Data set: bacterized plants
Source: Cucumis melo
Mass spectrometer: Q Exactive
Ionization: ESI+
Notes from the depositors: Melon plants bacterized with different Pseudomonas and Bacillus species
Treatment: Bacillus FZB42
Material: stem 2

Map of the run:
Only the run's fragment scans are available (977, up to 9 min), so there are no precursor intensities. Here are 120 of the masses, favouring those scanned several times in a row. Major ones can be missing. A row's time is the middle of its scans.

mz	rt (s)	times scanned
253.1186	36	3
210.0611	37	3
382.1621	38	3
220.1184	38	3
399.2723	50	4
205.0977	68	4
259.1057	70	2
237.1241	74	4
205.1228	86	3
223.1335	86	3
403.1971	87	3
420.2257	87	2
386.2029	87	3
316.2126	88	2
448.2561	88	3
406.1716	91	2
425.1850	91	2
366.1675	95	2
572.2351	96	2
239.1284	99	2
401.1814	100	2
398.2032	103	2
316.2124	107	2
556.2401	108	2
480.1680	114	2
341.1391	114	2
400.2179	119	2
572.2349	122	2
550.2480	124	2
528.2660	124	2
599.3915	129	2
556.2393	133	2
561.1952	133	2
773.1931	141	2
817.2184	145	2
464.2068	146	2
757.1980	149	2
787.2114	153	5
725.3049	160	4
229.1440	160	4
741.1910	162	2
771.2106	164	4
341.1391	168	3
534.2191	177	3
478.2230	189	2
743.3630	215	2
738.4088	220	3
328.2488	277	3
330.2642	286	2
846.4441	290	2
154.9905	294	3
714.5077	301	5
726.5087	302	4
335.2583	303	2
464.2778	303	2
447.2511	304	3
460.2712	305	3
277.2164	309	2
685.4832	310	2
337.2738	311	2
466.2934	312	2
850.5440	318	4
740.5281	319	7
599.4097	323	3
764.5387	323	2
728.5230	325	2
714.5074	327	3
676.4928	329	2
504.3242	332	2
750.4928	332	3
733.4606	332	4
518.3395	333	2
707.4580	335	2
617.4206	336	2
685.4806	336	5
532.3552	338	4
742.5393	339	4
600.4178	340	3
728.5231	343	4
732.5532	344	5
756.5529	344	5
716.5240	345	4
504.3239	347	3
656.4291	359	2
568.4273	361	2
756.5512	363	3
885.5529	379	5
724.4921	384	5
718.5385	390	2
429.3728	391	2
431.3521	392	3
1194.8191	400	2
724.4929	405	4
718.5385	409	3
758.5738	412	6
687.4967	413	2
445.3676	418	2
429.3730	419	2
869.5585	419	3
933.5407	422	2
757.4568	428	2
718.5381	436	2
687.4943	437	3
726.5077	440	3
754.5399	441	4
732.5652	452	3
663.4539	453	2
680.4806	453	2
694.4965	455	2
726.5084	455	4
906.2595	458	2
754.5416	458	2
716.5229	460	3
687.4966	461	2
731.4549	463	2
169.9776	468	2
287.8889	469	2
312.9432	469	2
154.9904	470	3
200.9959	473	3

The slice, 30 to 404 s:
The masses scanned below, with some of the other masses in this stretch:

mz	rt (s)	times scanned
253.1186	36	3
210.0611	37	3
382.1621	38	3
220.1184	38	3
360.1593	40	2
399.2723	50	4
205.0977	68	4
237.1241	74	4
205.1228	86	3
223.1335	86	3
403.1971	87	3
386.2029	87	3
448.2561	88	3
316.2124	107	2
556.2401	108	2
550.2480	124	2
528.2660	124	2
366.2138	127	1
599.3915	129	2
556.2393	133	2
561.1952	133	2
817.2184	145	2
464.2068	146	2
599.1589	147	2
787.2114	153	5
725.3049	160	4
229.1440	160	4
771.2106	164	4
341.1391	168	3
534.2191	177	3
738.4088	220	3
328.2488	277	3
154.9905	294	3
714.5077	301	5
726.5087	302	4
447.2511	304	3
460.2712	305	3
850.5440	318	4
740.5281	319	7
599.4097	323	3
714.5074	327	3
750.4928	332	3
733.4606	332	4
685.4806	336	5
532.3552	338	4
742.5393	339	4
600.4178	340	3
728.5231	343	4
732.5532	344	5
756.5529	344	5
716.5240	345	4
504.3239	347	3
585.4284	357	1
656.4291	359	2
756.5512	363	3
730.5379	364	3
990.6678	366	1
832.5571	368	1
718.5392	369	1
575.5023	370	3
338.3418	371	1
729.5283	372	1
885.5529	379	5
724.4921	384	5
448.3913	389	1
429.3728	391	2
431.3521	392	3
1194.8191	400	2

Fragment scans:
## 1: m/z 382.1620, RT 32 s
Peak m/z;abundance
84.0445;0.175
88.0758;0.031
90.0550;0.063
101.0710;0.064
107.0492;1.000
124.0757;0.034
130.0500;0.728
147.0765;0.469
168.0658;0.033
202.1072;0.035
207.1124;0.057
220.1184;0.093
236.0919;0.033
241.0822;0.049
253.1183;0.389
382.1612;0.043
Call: Tentative composition C17H24N3O7+.
Annotated peaks:
- m/z 382.1612 precursor
- m/z 253.1183 C12H17N2O4+
- m/z 241.0822 C10H13N2O5+
- m/z 220.1184 C9H18NO5+
- m/z 207.1124 C11H15N2O2+
- m/z 147.0765 C5H11N2O3+
- m/z 130.0500 C5H8NO3+
- m/z 107.0492 C7H7O+
- m/z 101.0710 C4H9N2O+
- m/z 90.0550 C3H8NO2+
- m/z 84.0445 C4H6NO+

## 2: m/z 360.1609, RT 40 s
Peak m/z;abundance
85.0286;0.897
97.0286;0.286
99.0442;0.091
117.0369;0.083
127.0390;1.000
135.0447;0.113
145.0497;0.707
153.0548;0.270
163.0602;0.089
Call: Low-mass fragments fit 153.0548 C8H9O3+, 145.0497 C6H9O4+, 127.0390 C6H7O3+, 99.0442 C5H7O2+, 97.0286 C5H5O2+, 85.0286 C4H5O2+.

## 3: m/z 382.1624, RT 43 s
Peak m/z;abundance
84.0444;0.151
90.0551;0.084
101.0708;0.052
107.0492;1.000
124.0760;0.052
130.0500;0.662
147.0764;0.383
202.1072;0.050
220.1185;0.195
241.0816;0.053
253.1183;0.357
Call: Tentative composition C17H24N3O7+.
Annotated peaks:
- m/z 253.1183 C12H17N2O4+
- m/z 241.0816 C10H13N2O5+
- m/z 220.1185 C9H18NO5+
- m/z 202.1072 C9H16NO4+
- m/z 147.0764 C5H11N2O3+
- m/z 130.0500 C5H8NO3+
- m/z 124.0760 C7H10NO+
- m/z 107.0492 C7H7O+
- m/z 101.0708 C4H9N2O+
- m/z 90.0551 C3H8NO2+
- m/z 84.0444 C4H6NO+

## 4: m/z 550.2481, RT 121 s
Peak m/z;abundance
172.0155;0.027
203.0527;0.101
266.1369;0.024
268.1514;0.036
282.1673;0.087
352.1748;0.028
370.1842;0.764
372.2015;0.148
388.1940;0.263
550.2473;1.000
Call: Likely formula C22H41NO13 ([M+Na]+, ion C22H41NNaO13+).
Annotated peaks:
- m/z 550.2473 precursor
- m/z 388.1940 C16H31NNaO8+
- m/z 372.2015 C18H30NO7+
- m/z 370.1842 C16H29NNaO7+
- m/z 282.1673 C13H25NNaO4+
- m/z 268.1514 C12H23NNaO4+
- m/z 203.0527 C6H12NaO6+

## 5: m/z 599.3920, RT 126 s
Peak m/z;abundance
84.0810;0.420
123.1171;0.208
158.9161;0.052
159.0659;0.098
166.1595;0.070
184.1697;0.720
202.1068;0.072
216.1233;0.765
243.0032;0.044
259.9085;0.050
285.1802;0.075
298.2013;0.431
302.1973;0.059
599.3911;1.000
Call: Low-mass fragments fit 166.1595 C11H20N+, 123.1171 C9H15+, 84.0810 C5H10N+. Ranked ion formulas (unconfirmed): C31H55N2O9+, score 0.22.

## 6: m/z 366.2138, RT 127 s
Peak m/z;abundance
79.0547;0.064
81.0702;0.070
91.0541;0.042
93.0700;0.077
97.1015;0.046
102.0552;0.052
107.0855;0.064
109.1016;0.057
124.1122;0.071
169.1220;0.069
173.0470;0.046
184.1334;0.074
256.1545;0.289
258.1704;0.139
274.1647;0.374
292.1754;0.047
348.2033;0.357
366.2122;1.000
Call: Likely formula C16H31NO8 ([M+H]+, ion C16H32NO8+).
Annotated peaks:
- m/z 366.2122 precursor
- m/z 348.2033 C16H30NO7+
- m/z 292.1754 C13H26NO6+
- m/z 274.1647 C13H24NO5+
- m/z 258.1704 C13H24NO4+
- m/z 256.1545 C13H22NO4+
- m/z 184.1334 C10H18NO2+
- m/z 173.0470 C10H7NO2+•
- m/z 169.1220 C10H17O2+
- m/z 124.1122 C8H14N+
- m/z 109.1016 C8H13+
- m/z 107.0855 C8H11+
- m/z 102.0552 C4H8NO2+
- m/z 97.1015 C7H13+
- m/z 93.0700 C7H9+
- m/z 91.0541 C7H7+
- m/z 81.0702 C6H9+
- m/z 79.0547 C6H7+

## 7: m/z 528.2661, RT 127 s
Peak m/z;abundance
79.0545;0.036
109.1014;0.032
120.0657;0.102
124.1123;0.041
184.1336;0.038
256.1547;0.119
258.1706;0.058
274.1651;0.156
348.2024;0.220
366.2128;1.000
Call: Elutes with scan 4, and together they fit one molecule, C22H41NO13, as [M+Na]+ there and [M+H]+ here. The ion is then C22H42NO13+.
Annotated peaks:
- m/z 366.2128 C16H32NO8+
- m/z 348.2024 C16H30NO7+
- m/z 274.1651 C13H24NO5+
- m/z 258.1706 C13H24NO4+
- m/z 256.1547 C13H22NO4+
- m/z 124.1123 C8H14N+
- m/z 120.0657 C4H10NO3+

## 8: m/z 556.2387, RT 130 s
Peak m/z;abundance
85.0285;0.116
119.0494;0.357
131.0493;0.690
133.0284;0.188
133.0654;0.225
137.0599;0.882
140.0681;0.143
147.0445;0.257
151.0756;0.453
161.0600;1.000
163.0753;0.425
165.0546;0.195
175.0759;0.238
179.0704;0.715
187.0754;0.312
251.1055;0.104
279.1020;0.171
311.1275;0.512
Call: [M+NH4]+ of C26H34O12; a weak lead is COc1cc(C(OC2OC(CO)C(O)C(O)C2O)C(CO)Oc2ccc(C=CCO)cc2OC)ccc1O or something close to it.
Annotated peaks:
- m/z 279.1020 C18H15O3+
- m/z 187.0754 C12H11O2+
- m/z 179.0704 C10H11O3+
- m/z 175.0759 C11H11O2+
- m/z 165.0546 C9H9O3+
- m/z 163.0753 C10H11O2+
- m/z 161.0600 C10H9O2+
- m/z 151.0756 C9H11O2+
- m/z 147.0445 C9H7O2+
- m/z 137.0599 C8H9O2+
- m/z 133.0654 C9H9O+
- m/z 133.0284 C8H5O2+
- m/z 131.0493 C9H7O+
- m/z 119.0494 C8H7O+
- m/z 85.0285 C4H5O2+

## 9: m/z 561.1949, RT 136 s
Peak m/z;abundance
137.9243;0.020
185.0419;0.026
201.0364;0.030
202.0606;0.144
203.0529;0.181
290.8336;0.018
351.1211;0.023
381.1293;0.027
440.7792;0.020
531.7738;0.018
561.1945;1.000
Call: Comes out with scan 8, and the two masses fit one molecule, C26H34O12, as [M+NH4]+ there and [M+Na]+ here. [M+Na]+ of C26H34O12; a weak lead is COc1cc(C(OC2OC(CO)C(O)C(O)C2O)C(CO)Oc2ccc(C=CCO)cc2OC)ccc1O or something close to it. Class: Organooxygen compounds.
Annotated peaks:
- m/z 561.1945 precursor
- m/z 351.1211 C19H20NaO5+
- m/z 203.0529 C6H12NaO6+
- m/z 202.0606 C10H11NaO3+•
- m/z 201.0364 C6H10NaO6+
- m/z 185.0419 C6H10NaO5+
Chance of each structure for C26H34O12 [M+Na]+:
- COc1cc(C(OC2OC(CO)C(O)C(O)C2O)C(CO)Oc2ccc(C=CCO)cc2OC)ccc1O, p=23%
- COc1ccc(C(OC2OC(CO)C(O)C(O)C2O)C(CO)Oc2ccc(C=CCO)cc2OC)cc1O, p=10%
- Citrusin A, COc1cc(C=CCO)ccc1OC(CO)C(O)c1ccc(OC2OC(CO)C(O)C(O)C2O)c(OC)c1, p=6%
- COc1cc(C(O)C(COC2OC(CO)C(O)C(O)C2O)Oc2ccc(C=CCO)cc2OC)ccc1O, p=5%
- none of these, p=56%

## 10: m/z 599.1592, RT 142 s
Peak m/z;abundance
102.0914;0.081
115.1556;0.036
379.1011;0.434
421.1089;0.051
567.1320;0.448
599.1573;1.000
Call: Likely formula C24H32O16 ([M+Na]+, ion C24H32NaO16+). This scan alone may not settle the call.
Annotated peaks:
- m/z 599.1573 precursor
- m/z 567.1320 C23H28NaO15+

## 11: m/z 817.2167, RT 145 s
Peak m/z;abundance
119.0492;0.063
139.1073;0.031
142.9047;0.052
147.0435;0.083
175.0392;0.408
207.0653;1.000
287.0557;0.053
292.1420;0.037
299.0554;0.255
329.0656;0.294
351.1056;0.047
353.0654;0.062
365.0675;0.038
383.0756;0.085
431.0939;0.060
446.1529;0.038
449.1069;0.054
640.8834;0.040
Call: [M+H]+ of C38H40O20; a weak lead is 7-O-(6-sinapoylglucosyl)isoorientin, COc1cc(C=CC(=O)OCC2OC(Oc3cc4oc(-c5ccc(O)c(O)c5)cc(=O)c4c(O)c3C3OC(CO)C(O)C(O)C3O)C(O)C(O)C2O)cc(OC)c1O or something close to it. Class: Flavonoids.
Annotated peaks:
- m/z 449.1069 C21H21O11+
- m/z 383.0756 C20H15O8+
- m/z 353.0654 C19H13O7+
- m/z 329.0656 C17H13O7+
- m/z 299.0554 C16H11O6+
- m/z 287.0557 C15H11O6+
- m/z 207.0653 C11H11O4+
- m/z 175.0392 C10H7O3+
- m/z 147.0435 C9H7O2+
- m/z 119.0492 C8H7O+
Chance of each structure for C38H40O20 [M+H]+:
- 7-O-(6-sinapoylglucosyl)isoorientin, COc1cc(C=CC(=O)OCC2OC(Oc3cc4oc(-c5ccc(O)c(O)c5)cc(=O)c4c(O)c3C3OC(CO)C(O)C(O)C3O)C(O)C(O)C2O)cc(OC)c1O, p=27%
- none of these, p=73%

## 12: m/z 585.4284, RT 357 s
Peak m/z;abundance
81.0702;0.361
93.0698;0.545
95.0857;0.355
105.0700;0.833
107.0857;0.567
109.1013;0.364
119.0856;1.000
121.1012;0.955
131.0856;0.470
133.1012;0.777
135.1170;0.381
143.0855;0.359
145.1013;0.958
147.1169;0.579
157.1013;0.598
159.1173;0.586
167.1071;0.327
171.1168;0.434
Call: [M+H]+ of C40H56O3. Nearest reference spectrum Antheraxanthin, CC(C=CC1=C(C)CC(O)CC1(C)C)=CC=CC(C)=CC=CC=C(C)C=CC=C(C)C=CC12OC1(C)CC(O)CC2(C)C; the fit is partial, so an isomer is as likely.
Annotated peaks:
- m/z 171.1168 C13H15+
- m/z 159.1173 C12H15+
- m/z 157.1013 C12H13+
- m/z 147.1169 C11H15+
- m/z 145.1013 C11H13+
- m/z 143.0855 C11H11+
- m/z 135.1170 C10H15+
- m/z 133.1012 C10H13+
- m/z 131.0856 C10H11+
- m/z 121.1012 C9H13+
- m/z 119.0856 C9H11+
- m/z 109.1013 C8H13+
- m/z 107.0857 C8H11+
- m/z 105.0700 C8H9+
- m/z 95.0857 C7H11+
- m/z 93.0698 C7H9+

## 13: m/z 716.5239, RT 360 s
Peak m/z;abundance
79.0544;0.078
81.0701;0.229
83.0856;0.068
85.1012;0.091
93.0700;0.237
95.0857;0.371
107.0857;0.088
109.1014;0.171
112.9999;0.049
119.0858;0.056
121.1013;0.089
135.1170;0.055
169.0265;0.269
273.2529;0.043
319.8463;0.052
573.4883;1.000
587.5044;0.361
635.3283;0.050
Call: Likely formula C39H71O8P ([M+NH4]+, ion C39H75NO8P+). Class: Glycerophospholipids.
Annotated peaks:
- m/z 587.5044 C38H67O4+
- m/z 573.4883 C37H65O4+
- m/z 169.0265 C4H10O5P+
- m/z 135.1170 C10H15+
- m/z 121.1013 C9H13+
- m/z 119.0858 C9H11+
- m/z 112.9999 CH6O4P+
- m/z 109.1014 C8H13+
- m/z 107.0857 C8H11+
- m/z 95.0857 C7H11+
- m/z 93.0700 C7H9+
- m/z 85.1012 C6H13+
- m/z 83.0856 C6H11+
- m/z 81.0701 C6H9+
- m/z 79.0544 C6H7+

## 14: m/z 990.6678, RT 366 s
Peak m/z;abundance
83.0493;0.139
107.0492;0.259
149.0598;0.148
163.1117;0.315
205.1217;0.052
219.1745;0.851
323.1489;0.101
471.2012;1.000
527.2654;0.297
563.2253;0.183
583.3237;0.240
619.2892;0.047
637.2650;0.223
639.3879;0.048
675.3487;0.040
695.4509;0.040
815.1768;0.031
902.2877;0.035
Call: Low-mass fragments fit 163.1117 C11H15O+, 107.0492 C7H7O+, 83.0493 C5H7O+.

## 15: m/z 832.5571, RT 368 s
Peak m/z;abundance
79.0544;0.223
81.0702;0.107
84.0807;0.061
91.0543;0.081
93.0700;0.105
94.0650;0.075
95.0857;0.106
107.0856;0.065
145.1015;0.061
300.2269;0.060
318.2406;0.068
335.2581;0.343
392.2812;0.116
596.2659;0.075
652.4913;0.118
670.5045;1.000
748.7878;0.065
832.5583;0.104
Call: Precursor loses C6H10O5 to 670.5045, C6H12O6 to 652.4913. Low-mass fragments fit 145.1015 C11H13+, 107.0856 C8H11+, 95.0857 C7H11+, 94.0650 C6H8N+, 93.0700 C7H9+, 91.0543 C7H7+, 84.0807 C5H10N+, 81.0702 C6H9+, 79.0544 C6H7+.

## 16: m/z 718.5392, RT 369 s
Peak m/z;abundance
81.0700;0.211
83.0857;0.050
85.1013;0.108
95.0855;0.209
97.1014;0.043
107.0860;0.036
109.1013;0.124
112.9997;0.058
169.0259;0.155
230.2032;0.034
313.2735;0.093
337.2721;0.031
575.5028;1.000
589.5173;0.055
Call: [M+NH4]+ of C39H73O8P; a weak lead is 1-palmitoyl-2-linoleoyl-glycero-3-phosphoethanol, CCCCCC=CCC=CCCCCCCCC(=O)OC(COC(=O)CCCCCCCCCCCCCCC)COP(=O)(O)OCC or something close to it. Class: Glycerophospholipids.
Annotated peaks:
- m/z 589.5173 C38H69O4+
- m/z 575.5028 C37H67O4+
- m/z 313.2735 C19H37O3+
- m/z 169.0259 C4H10O5P+
- m/z 112.9997 CH6O4P+
- m/z 109.1013 C8H13+
- m/z 97.1014 C7H13+
- m/z 95.0855 C7H11+
- m/z 85.1013 C6H13+
- m/z 83.0857 C6H11+
- m/z 81.0700 C6H9+

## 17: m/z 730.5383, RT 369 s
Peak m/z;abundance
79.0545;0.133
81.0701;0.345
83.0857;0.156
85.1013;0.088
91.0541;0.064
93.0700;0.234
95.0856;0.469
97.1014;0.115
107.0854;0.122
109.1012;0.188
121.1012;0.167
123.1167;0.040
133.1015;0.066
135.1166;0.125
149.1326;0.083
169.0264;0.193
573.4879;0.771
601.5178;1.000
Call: Likely formula C40H73O8P ([M+NH4]+, ion C40H77NO8P+). Class: Glycerophospholipids.
Annotated peaks:
- m/z 601.5178 C39H69O4+
- m/z 573.4879 C37H65O4+
- m/z 169.0264 C4H10O5P+
- m/z 149.1326 C11H17+
- m/z 135.1166 C10H15+
- m/z 133.1015 C10H13+
- m/z 123.1167 C9H15+
- m/z 121.1012 C9H13+
- m/z 109.1012 C8H13+
- m/z 107.0854 C8H11+
- m/z 97.1014 C7H13+
- m/z 95.0856 C7H11+
- m/z 93.0700 C7H9+
- m/z 91.0541 C7H7+
- m/z 85.1013 C6H13+
- m/z 83.0857 C6H11+
- m/z 81.0701 C6H9+
- m/z 79.0545 C6H7+
Chance of each structure for C40H73O8P [M+NH4]+:
- CCC=CCC=CCC=CCCCCCCCCCC(=O)OC(COC(=O)CCCCCCCCCCCCCCC)COP(=O)(O)OC, p=10%
- CCC=CCC=CCC=CCCCCCCCC(=O)OC(COC(=O)CCCCCCCCCCCCCCC)COP(=O)(O)OCCC (in silico), p=5%
- CCC=CCC=CCC=CCCCCCCCC(=O)OC(COC(=O)CCCCCCCCCCCCCCCCC)COP(=O)(O)OC, p=4%
- none of these, p=81%

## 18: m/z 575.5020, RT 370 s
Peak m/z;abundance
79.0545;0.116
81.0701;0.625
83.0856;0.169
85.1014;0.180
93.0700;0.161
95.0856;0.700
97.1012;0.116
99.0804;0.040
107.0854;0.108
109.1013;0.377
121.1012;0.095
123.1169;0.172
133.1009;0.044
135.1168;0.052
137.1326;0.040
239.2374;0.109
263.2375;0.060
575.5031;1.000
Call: Low-mass fragments fit 137.1326 C10H17+, 135.1168 C10H15+, 133.1009 C10H13+, 123.1169 C9H15+, 121.1012 C9H13+, 109.1013 C8H13+, 107.0854 C8H11+, 99.0804 C6H11O+, 97.1012 C7H13+, 95.0856 C7H11+, 93.0700 C7H9+, 85.1014 C6H13+, 83.0856 C6H11+, 81.0701 C6H9+, 79.0545 C6H7+. Ranked ion formulas (unconfirmed): C37H67O4+, score 0.50.

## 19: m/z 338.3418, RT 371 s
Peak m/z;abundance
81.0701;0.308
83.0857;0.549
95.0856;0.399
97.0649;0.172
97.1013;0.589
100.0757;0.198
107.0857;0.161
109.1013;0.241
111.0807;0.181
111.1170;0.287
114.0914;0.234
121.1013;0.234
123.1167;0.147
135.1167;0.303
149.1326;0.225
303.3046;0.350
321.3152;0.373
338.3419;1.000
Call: Likely formula C22H43NO ([M+H]+, ion C22H44NO+). Class: Fatty Acyls.
Annotated peaks:
- m/z 338.3419 precursor
- m/z 321.3152 C22H41O+
- m/z 303.3046 C22H39+
- m/z 149.1326 C11H17+
- m/z 135.1167 C10H15+
- m/z 123.1167 C9H15+
- m/z 121.1013 C9H13+
- m/z 114.0914 C6H12NO+
- m/z 111.1170 C8H15+
- m/z 111.0807 C7H11O+
- m/z 109.1013 C8H13+
- m/z 107.0857 C8H11+
- m/z 100.0757 C5H10NO+
- m/z 97.1013 C7H13+
- m/z 97.0649 C6H9O+
- m/z 95.0856 C7H11+
- m/z 83.0857 C6H11+
- m/z 81.0701 C6H9+

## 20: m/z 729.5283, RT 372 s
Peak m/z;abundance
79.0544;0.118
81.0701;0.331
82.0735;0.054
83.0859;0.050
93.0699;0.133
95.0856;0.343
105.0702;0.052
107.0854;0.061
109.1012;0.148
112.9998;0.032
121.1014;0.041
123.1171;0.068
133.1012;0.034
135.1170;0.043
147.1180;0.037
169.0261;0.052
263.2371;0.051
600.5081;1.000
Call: Tentative composition C40H75NO8P+. The selected precursor is its M+1 isotope peak.

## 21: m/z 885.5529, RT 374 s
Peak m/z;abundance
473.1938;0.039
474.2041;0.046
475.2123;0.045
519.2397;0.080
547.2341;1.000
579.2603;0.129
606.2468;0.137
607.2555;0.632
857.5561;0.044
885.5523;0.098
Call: [M+H]+ of C55H72N4O6; a weak lead is Pheophytin-b, C=Cc1c(C)c2cc3nc(c4c5[nH]c(cc6nc(cc1[nH]2)C(C=O)=C6CC)c(C)c5C(=O)C4C(=O)OC)C(CCC(=O)OCC=C(C)CCCC(C)CCCC(C)CCCC(C)C)C3C or something close to it. Class: Tetrapyrroles and derivatives.
Annotated peaks:
- m/z 885.5523 precursor
- m/z 857.5561 C54H73N4O5+
- m/z 607.2555 C35H35N4O6+
- m/z 606.2468 C35H34N4O6+•
- m/z 579.2603 C34H35N4O5+
- m/z 547.2341 C33H31N4O4+
- m/z 519.2397 C32H31N4O3+

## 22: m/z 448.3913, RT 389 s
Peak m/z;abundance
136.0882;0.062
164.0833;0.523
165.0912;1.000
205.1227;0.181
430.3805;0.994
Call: Precursor loses H2O to 430.3805. Ranked ion formulas (unconfirmed): C27H50N3O2+, score 0.81. The first would be C27H49N3O2 as [M+H]+. Assuming C27H50N3O2+: assigned product ions: 430.3805 C27H48N3O+, 205.1227 C13H17O2+, 165.0912 C10H13O2+.

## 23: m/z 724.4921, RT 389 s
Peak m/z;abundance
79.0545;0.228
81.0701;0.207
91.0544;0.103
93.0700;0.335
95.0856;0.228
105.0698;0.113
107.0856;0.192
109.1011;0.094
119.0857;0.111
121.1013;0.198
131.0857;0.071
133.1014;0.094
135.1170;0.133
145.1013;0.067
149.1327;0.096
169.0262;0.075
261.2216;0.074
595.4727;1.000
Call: Tentative composition C40H71NO8P+.
Annotated peaks:
- m/z 261.2216 C18H29O+
- m/z 169.0262 C4H10O5P+
- m/z 149.1327 C11H17+
- m/z 145.1013 C11H13+
- m/z 135.1170 C10H15+
- m/z 133.1014 C10H13+
- m/z 131.0857 C10H11+
- m/z 121.1013 C9H13+
- m/z 119.0857 C9H11+
- m/z 109.1011 C8H13+
- m/z 107.0856 C8H11+
- m/z 105.0698 C8H9+
- m/z 95.0856 C7H11+
- m/z 93.0700 C7H9+
- m/z 91.0544 C7H7+
- m/z 81.0701 C6H9+
- m/z 79.0545 C6H7+

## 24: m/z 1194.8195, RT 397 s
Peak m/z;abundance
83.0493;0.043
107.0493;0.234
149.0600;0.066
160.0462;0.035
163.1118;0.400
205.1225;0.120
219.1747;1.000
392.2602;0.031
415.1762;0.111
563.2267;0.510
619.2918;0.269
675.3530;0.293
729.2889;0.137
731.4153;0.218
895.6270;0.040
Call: [M+NH4]+ of C73H108O12, probably Antioxidant 1010, CC(C)(C)c1cc(CCC(=O)OCC(COC(=O)CCc2cc(C(C)(C)C)c(O)c(C(C)(C)C)c2)(COC(=O)CCc2cc(C(C)(C)C)c(O)c(C(C)(C)C)c2)COC(=O)CCc2cc(C(C)(C)C)c(O)c(C(C)(C)C)c2)cc(C(C)(C)C)c1O.
Annotated peaks:
- m/z 895.6270 C54H87O10+
- m/z 731.4153 C44H59O9+
- m/z 729.2889 C41H45O12+
- m/z 675.3530 C40H51O9+
- m/z 415.1762 C23H27O7+
- m/z 219.1747 C15H23O+
- m/z 205.1225 C13H17O2+
- m/z 163.1118 C11H15O+
- m/z 149.0600 C9H9O2+
- m/z 107.0493 C7H7O+ hydroxybenzyl
- m/z 83.0493 C5H7O+
Chance of each structure for C73H108O12 [M+NH4]+:
- Antioxidant 1010, CC(C)(C)c1cc(CCC(=O)OCC(COC(=O)CCc2cc(C(C)(C)C)c(O)c(C(C)(C)C)c2)(COC(=O)CCc2cc(C(C)(C)C)c(O)c(C(C)(C)C)c2)COC(=O)CCc2cc(C(C)(C)C)c(O)c(C(C)(C)C)c2)cc(C(C)(C)C)c1O, p=85%
- none of these, p=15%

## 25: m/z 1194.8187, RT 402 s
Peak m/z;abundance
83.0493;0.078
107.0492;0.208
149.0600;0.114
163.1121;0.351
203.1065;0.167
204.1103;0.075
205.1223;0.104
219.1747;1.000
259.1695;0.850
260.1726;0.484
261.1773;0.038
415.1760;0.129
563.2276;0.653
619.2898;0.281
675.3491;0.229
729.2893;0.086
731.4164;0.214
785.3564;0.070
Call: Low-mass fragments fit 163.1121 C11H15O+, 107.0492 C7H7O+, 83.0493 C5H7O+.

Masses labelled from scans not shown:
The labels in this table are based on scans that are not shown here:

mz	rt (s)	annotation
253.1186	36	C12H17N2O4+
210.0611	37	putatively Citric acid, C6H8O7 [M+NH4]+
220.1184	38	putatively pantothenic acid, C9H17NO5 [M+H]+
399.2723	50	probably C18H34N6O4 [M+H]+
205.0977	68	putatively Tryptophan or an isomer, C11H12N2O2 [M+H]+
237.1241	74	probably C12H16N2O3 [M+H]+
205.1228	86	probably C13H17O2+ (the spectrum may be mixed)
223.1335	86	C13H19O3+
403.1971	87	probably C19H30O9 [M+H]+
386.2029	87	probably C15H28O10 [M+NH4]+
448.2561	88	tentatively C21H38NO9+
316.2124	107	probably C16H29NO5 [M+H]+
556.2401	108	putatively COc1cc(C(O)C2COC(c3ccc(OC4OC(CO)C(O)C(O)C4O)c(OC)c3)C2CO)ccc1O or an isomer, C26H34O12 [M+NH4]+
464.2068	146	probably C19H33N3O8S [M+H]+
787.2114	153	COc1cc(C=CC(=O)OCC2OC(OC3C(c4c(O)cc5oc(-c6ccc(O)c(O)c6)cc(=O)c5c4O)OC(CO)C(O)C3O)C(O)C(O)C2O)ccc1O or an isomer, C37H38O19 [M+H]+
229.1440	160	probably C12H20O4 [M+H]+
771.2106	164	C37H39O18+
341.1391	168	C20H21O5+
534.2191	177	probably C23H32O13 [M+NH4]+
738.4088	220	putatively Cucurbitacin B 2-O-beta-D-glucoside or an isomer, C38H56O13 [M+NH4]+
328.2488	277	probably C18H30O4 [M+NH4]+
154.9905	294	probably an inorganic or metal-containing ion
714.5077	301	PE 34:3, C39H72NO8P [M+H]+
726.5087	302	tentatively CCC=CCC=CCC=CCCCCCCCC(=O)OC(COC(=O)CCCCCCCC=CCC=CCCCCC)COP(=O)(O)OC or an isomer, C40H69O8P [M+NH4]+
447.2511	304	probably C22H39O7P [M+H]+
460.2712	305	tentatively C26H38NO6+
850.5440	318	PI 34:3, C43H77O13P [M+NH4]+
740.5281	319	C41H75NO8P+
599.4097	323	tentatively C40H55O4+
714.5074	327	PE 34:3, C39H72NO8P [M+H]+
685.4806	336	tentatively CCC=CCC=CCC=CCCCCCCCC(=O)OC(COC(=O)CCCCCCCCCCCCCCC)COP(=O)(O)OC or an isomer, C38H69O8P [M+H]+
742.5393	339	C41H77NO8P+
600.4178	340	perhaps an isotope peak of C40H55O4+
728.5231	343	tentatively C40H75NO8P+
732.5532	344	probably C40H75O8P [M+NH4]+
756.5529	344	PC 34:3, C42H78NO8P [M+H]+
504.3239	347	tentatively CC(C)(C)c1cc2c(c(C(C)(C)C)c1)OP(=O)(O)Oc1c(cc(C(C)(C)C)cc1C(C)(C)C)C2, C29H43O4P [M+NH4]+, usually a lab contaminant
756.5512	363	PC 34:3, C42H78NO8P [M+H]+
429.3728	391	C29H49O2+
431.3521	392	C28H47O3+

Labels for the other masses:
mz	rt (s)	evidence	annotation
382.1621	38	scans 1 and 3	tentatively C17H24N3O7+
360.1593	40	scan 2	no label
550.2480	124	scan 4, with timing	probably [M+Na]+ of the molecule that gives 528.2660 (C22H41NO13)
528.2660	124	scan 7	probably C22H41NO13 [M+H]+
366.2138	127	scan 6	probably C16H31NO8 [M+H]+
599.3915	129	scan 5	no label
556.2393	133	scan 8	tentatively COc1cc(C(OC2OC(CO)C(O)C(O)C2O)C(CO)Oc2ccc(C=CCO)cc2OC)ccc1O or an isomer, C26H34O12 [M+NH4]+
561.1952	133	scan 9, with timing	probably [M+Na]+ of the molecule that gives 556.2393 (C26H34O12)
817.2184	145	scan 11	tentatively 7-O-(6-sinapoylglucosyl)isoorientin or an isomer, C38H40O20 [M+H]+
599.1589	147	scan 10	probably C24H32O16 [M+Na]+
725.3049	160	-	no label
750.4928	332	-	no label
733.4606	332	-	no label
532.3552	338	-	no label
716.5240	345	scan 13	probably C39H71O8P [M+NH4]+
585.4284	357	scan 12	tentatively Antheraxanthin or an isomer, C40H56O3 [M+H]+
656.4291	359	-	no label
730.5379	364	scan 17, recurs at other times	probably C40H73O8P [M+NH4]+ (perhaps background, or a peak's tail)
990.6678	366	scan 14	no label
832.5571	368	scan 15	no label
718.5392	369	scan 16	tentatively 1-palmitoyl-2-linoleoyl-glycero-3-phosphoethanol or an isomer, C39H73O8P [M+NH4]+
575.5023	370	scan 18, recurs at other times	no label (perhaps background, or a peak's tail)
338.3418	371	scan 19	probably C22H43NO [M+H]+
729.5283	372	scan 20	perhaps an isotope peak of C40H75NO8P+
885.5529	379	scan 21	tentatively Pheophytin-b or an isomer, C55H72N4O6 [M+H]+
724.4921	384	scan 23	tentatively C40H71NO8P+
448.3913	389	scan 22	no label
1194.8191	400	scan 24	likely Antioxidant 1010, C73H108O12 [M+NH4]+, usually a lab contaminant

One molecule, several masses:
- At 124 s, 2 masses probably come from one molecule, C22H41NO13: 528.2660 [M+H]+ and 550.2480 [M+Na]+.
- At 133 s, 2 masses probably come from one molecule, tentatively COc1cc(C(OC2OC(CO)C(O)C(O)C2O)C(CO)Oc2ccc(C=CCO)cc2OC)ccc1O or an isomer (C26H34O12): 556.2393 [M+NH4]+ and 561.1952 [M+Na]+.